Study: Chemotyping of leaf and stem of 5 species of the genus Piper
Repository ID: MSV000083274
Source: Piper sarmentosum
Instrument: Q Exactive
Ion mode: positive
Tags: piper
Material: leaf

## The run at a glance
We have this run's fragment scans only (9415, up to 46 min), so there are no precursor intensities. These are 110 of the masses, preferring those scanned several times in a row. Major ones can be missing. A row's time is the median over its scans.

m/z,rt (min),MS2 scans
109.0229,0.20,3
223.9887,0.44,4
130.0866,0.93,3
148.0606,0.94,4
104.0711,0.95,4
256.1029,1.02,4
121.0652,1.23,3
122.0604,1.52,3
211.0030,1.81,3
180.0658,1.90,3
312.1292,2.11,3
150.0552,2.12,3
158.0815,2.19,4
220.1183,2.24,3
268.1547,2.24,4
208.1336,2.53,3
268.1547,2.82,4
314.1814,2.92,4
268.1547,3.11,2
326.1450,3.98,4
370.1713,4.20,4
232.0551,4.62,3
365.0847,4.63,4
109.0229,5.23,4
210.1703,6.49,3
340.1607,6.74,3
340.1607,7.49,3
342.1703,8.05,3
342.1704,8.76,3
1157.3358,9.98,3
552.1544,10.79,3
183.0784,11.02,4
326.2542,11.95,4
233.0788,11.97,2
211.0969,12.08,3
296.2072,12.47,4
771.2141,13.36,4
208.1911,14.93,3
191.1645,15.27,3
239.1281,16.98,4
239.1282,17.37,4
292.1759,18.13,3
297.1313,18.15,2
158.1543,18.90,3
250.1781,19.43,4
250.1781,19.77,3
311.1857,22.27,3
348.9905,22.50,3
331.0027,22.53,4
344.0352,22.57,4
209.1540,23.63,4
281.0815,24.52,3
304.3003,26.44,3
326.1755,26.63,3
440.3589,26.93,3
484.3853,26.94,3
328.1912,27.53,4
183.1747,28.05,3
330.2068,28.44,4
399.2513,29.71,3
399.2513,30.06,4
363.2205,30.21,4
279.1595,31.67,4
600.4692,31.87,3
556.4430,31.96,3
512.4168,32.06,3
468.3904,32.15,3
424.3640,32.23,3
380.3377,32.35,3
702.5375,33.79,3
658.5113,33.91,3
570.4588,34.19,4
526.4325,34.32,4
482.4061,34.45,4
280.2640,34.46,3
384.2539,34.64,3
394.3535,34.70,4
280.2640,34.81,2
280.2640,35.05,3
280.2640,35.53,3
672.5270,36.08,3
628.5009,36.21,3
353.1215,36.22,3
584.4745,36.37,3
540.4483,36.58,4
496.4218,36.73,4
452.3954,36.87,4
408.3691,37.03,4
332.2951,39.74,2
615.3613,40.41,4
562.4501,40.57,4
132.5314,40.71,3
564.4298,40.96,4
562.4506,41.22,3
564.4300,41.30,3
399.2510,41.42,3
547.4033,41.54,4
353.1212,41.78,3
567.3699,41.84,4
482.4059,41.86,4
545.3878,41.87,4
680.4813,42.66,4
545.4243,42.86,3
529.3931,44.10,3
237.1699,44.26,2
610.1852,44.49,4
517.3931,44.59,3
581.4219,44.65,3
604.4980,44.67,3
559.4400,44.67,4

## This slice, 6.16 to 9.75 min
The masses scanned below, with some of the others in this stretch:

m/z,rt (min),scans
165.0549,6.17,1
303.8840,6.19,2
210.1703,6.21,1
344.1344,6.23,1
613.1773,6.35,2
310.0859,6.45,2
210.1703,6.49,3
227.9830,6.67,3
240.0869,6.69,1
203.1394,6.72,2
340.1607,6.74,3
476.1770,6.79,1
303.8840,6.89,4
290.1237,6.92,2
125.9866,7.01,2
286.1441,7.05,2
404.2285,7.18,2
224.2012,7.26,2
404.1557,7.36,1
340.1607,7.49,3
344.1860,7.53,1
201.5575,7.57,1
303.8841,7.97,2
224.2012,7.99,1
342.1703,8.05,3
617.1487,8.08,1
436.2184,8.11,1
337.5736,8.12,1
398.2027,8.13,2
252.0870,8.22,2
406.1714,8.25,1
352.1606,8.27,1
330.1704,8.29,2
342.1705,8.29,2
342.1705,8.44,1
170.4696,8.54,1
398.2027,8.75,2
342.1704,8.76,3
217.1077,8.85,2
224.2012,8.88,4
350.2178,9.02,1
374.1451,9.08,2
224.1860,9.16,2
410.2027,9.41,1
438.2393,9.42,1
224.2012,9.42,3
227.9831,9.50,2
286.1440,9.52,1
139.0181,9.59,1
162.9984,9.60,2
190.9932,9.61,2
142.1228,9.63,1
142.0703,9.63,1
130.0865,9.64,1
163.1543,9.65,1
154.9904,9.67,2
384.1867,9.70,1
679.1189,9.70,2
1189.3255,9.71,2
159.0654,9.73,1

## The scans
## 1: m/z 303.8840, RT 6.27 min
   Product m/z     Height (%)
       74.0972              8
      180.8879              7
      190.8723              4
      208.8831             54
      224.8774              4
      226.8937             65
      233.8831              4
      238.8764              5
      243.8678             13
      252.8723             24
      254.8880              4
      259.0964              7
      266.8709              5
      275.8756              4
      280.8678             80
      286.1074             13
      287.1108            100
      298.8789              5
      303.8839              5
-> Reads as inorganic or metal-containing ion.

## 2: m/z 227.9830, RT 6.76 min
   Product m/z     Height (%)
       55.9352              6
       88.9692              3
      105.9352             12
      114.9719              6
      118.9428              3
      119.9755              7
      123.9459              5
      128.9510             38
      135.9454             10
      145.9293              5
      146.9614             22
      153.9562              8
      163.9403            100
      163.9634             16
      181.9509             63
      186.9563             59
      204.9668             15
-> Reads as inorganic or metal-containing ion.

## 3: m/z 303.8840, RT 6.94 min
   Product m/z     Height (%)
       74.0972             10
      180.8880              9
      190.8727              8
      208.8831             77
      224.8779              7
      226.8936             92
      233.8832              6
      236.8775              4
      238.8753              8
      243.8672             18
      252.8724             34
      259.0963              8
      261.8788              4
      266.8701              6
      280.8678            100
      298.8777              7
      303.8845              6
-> Reads as inorganic or metal-containing ion.

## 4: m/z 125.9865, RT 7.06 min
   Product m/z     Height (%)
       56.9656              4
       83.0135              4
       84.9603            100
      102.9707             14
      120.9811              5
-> Likely calcium adduct ion: CaC3H4NO2+.

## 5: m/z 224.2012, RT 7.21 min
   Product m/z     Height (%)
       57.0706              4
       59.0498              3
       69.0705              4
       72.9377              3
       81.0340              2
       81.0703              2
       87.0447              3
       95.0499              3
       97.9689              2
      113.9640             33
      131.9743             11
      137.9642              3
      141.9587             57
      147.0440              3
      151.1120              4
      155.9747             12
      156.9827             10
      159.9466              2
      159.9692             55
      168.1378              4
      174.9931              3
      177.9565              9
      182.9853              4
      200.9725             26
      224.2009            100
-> Ion formula C14H26NO+; adduct and structure open. Much of the strong signal is not assigned to this ion.

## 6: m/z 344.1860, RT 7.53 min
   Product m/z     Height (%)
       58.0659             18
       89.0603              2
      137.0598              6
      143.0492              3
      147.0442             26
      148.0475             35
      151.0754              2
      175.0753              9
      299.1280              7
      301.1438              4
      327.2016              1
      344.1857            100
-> Best ion formula, uncertain: C20H26NO4+.
Peaks:
- 58.0659 C3H8N+
- 137.0598 C8H9O2+
- 143.0492 C10H7O+
- 147.0442 C9H7O2+
- 151.0754 C9H11O2+
- 175.0753 C11H11O2+
- 299.1280 C18H19O4+
- 301.1438 C18H21O4+
- 344.1857 C20H26NO4+ precursor

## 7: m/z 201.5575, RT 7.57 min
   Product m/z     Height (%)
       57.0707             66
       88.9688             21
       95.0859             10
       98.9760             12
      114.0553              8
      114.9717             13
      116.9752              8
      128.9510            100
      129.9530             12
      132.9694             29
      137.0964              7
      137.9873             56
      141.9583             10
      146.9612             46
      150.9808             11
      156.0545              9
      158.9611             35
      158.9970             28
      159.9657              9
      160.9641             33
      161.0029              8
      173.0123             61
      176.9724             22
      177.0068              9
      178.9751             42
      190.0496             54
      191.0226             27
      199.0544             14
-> Unassigned.

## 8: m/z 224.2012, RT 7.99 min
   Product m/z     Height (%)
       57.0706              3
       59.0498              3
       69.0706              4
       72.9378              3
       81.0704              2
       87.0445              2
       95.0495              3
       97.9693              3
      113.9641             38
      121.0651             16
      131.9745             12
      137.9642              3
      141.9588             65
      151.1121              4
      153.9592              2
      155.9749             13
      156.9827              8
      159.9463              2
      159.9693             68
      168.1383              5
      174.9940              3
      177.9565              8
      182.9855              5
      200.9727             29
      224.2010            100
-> Ion formula C14H26NO+; adduct and structure open. Much of the strong signal is not assigned to this ion.

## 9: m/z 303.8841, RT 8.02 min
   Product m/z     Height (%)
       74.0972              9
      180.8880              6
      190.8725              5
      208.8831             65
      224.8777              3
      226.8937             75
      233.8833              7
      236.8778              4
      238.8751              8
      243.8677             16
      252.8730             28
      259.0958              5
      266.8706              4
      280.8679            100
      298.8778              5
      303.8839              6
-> Reads as inorganic or metal-containing ion.

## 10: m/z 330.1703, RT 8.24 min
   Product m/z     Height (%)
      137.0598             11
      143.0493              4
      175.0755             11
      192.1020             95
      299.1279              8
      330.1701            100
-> Putatively Reticuline (C19H23NO4, [M+H]+): COc1ccc(CC2c3cc(O)c(OC)cc3CCN2C)cc1O. Class: Organoheterocyclic compounds > Isoquinolines and derivatives.
Peaks:
- 137.0598 C8H9O2+ (*Cc1ccc(OC)c(O)c1)
- 143.0493 C10H7O+
- 175.0755 C11H11O2+
- 192.1020 C11H14NO2+ (*C1c2cc(O)c(OC)cc2CCN1C)
- 299.1279 C18H19O4+
- 330.1701 C19H24NO4+ precursor

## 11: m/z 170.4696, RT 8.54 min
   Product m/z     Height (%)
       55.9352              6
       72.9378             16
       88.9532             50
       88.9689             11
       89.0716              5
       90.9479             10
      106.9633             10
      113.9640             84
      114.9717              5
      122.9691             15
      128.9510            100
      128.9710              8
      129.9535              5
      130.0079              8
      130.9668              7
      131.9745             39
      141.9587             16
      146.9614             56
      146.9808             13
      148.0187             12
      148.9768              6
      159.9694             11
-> Reads as inorganic or metal-containing ion.

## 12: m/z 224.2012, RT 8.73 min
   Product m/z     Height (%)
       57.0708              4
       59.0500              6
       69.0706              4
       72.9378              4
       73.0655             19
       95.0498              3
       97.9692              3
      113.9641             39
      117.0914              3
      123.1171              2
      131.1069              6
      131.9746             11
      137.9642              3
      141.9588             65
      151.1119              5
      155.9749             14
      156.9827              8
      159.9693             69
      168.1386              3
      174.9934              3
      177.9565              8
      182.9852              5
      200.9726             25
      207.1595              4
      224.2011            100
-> Ion formula C14H26NO+; adduct and structure open. Much of the strong signal is not assigned to this ion.

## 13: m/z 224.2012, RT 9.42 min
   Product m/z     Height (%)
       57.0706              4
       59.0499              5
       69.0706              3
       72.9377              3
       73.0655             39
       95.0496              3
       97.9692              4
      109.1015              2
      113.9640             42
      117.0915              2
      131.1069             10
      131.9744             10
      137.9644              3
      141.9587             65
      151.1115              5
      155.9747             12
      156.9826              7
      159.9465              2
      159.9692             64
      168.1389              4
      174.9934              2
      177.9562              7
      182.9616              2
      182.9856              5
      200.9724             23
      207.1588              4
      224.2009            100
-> Ion formula C14H26NO+; adduct and structure open. Much of the strong signal is not assigned to this ion.

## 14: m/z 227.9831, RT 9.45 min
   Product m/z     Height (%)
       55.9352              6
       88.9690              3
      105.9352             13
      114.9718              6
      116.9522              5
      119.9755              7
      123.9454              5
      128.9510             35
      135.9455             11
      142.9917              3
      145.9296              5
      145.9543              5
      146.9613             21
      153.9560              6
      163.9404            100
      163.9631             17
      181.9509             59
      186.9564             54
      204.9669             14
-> Reads as inorganic or metal-containing ion.

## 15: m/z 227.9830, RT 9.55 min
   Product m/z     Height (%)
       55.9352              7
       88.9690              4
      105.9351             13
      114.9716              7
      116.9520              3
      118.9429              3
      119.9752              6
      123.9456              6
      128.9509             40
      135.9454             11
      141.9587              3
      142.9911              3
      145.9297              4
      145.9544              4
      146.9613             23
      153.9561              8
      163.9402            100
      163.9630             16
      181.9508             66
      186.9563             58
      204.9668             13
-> Reads as inorganic or metal-containing ion.

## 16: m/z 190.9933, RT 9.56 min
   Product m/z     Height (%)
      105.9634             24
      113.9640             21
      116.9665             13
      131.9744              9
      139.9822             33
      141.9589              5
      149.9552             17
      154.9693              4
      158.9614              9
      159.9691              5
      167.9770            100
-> Reads as inorganic or metal-containing ion.

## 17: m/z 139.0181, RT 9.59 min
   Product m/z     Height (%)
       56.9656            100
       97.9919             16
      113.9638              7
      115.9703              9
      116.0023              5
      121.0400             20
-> Likely calcium adduct ion: CaC4H7N2O+.

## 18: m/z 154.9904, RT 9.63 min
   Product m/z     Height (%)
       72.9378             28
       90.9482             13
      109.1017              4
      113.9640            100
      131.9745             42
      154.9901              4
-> Reads as inorganic or metal-containing ion.

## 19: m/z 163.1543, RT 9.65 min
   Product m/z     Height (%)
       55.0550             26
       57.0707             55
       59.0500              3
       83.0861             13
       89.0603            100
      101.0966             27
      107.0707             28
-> No annotation.

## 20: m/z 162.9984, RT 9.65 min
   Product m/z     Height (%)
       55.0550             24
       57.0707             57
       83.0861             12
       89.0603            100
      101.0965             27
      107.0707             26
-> Reads as inorganic or metal-containing ion. This scan alone may not settle the call.

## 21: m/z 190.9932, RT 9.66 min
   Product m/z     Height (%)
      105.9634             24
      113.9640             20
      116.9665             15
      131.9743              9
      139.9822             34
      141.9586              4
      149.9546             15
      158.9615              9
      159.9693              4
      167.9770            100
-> Reads as inorganic or metal-containing ion.

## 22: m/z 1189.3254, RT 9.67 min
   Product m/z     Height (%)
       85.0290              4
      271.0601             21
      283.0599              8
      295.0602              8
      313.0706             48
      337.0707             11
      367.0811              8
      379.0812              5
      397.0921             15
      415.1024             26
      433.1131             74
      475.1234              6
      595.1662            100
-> Ion formula C54H61O30+; adduct and structure open. Class: Flavonoids.
Peaks:
- 271.0601 C15H11O5+
- 283.0599 C16H11O5+
- 295.0602 C17H11O5+
- 313.0706 C17H13O6+
- 337.0707 C19H13O6+
- 367.0811 C20H15O7+
- 379.0812 C21H15O7+
- 397.0921 C21H17O8+
- 415.1024 C21H19O9+
- 433.1131 C21H21O10+
- 475.1234 C23H23O11+

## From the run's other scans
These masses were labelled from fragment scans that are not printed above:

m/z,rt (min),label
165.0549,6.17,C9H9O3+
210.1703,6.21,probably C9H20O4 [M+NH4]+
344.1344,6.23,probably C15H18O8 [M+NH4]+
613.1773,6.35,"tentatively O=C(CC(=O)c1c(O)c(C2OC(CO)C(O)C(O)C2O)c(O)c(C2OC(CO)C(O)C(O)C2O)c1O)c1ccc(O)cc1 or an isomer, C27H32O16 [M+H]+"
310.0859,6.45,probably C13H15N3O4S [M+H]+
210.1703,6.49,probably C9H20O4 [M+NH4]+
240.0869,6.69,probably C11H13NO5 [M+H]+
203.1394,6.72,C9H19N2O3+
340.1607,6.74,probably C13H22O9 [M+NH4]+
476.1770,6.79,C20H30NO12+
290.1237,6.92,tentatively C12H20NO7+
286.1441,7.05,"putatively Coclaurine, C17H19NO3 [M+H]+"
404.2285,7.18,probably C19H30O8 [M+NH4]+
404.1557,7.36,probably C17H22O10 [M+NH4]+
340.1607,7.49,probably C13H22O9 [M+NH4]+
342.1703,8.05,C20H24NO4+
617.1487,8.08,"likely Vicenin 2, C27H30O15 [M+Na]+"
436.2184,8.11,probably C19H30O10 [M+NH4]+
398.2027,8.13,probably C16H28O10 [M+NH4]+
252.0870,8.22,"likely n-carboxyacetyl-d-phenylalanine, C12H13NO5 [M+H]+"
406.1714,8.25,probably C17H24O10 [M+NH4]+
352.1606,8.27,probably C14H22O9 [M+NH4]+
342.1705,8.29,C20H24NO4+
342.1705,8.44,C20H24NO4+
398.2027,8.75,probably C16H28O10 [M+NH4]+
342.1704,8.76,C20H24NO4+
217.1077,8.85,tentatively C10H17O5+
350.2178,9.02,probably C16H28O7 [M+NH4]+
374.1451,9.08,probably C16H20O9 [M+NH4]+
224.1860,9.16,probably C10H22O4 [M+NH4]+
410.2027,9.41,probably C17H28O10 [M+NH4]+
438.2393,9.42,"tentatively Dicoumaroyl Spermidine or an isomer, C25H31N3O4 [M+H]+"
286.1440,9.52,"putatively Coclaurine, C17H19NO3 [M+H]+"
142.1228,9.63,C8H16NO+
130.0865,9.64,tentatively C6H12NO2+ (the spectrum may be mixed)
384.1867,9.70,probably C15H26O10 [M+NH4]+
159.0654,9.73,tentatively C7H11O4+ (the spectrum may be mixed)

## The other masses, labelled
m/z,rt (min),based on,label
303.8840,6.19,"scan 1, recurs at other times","probably an inorganic or metal-containing ion (perhaps background, or a peak's tail)"
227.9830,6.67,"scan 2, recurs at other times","probably an inorganic or metal-containing ion (perhaps background, or a peak's tail)"
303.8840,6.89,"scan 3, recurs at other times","probably an inorganic or metal-containing ion (perhaps background, or a peak's tail)"
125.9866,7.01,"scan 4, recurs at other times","probably a calcium adduct ion (perhaps background, or a peak's tail)"
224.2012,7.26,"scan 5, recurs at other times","probably C14H26NO+ (the spectrum may be mixed) (perhaps background, or a peak's tail)"
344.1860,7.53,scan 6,tentatively C20H26NO4+
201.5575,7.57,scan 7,unknown
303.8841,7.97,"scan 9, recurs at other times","probably an inorganic or metal-containing ion (perhaps background, or a peak's tail)"
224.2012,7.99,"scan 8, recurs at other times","probably C14H26NO+ (the spectrum may be mixed) (perhaps background, or a peak's tail)"
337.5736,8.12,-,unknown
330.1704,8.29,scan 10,"putatively Reticuline, C19H23NO4 [M+H]+"
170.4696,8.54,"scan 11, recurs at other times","probably an inorganic or metal-containing ion (perhaps background, or a peak's tail)"
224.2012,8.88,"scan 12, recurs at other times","probably C14H26NO+ (the spectrum may be mixed) (perhaps background, or a peak's tail)"
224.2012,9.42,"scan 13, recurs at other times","probably C14H26NO+ (the spectrum may be mixed) (perhaps background, or a peak's tail)"
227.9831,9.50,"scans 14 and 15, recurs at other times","probably an inorganic or metal-containing ion (perhaps background, or a peak's tail)"
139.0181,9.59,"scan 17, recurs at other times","probably a calcium adduct ion (perhaps background, or a peak's tail)"
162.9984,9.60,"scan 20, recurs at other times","probably an inorganic or metal-containing ion (perhaps background, or a peak's tail)"
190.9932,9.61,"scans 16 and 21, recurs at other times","probably an inorganic or metal-containing ion (perhaps background, or a peak's tail)"
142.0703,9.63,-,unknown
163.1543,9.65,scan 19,unknown
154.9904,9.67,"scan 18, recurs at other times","probably an inorganic or metal-containing ion (perhaps background, or a peak's tail)"
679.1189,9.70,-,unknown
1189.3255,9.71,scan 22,C54H61O30+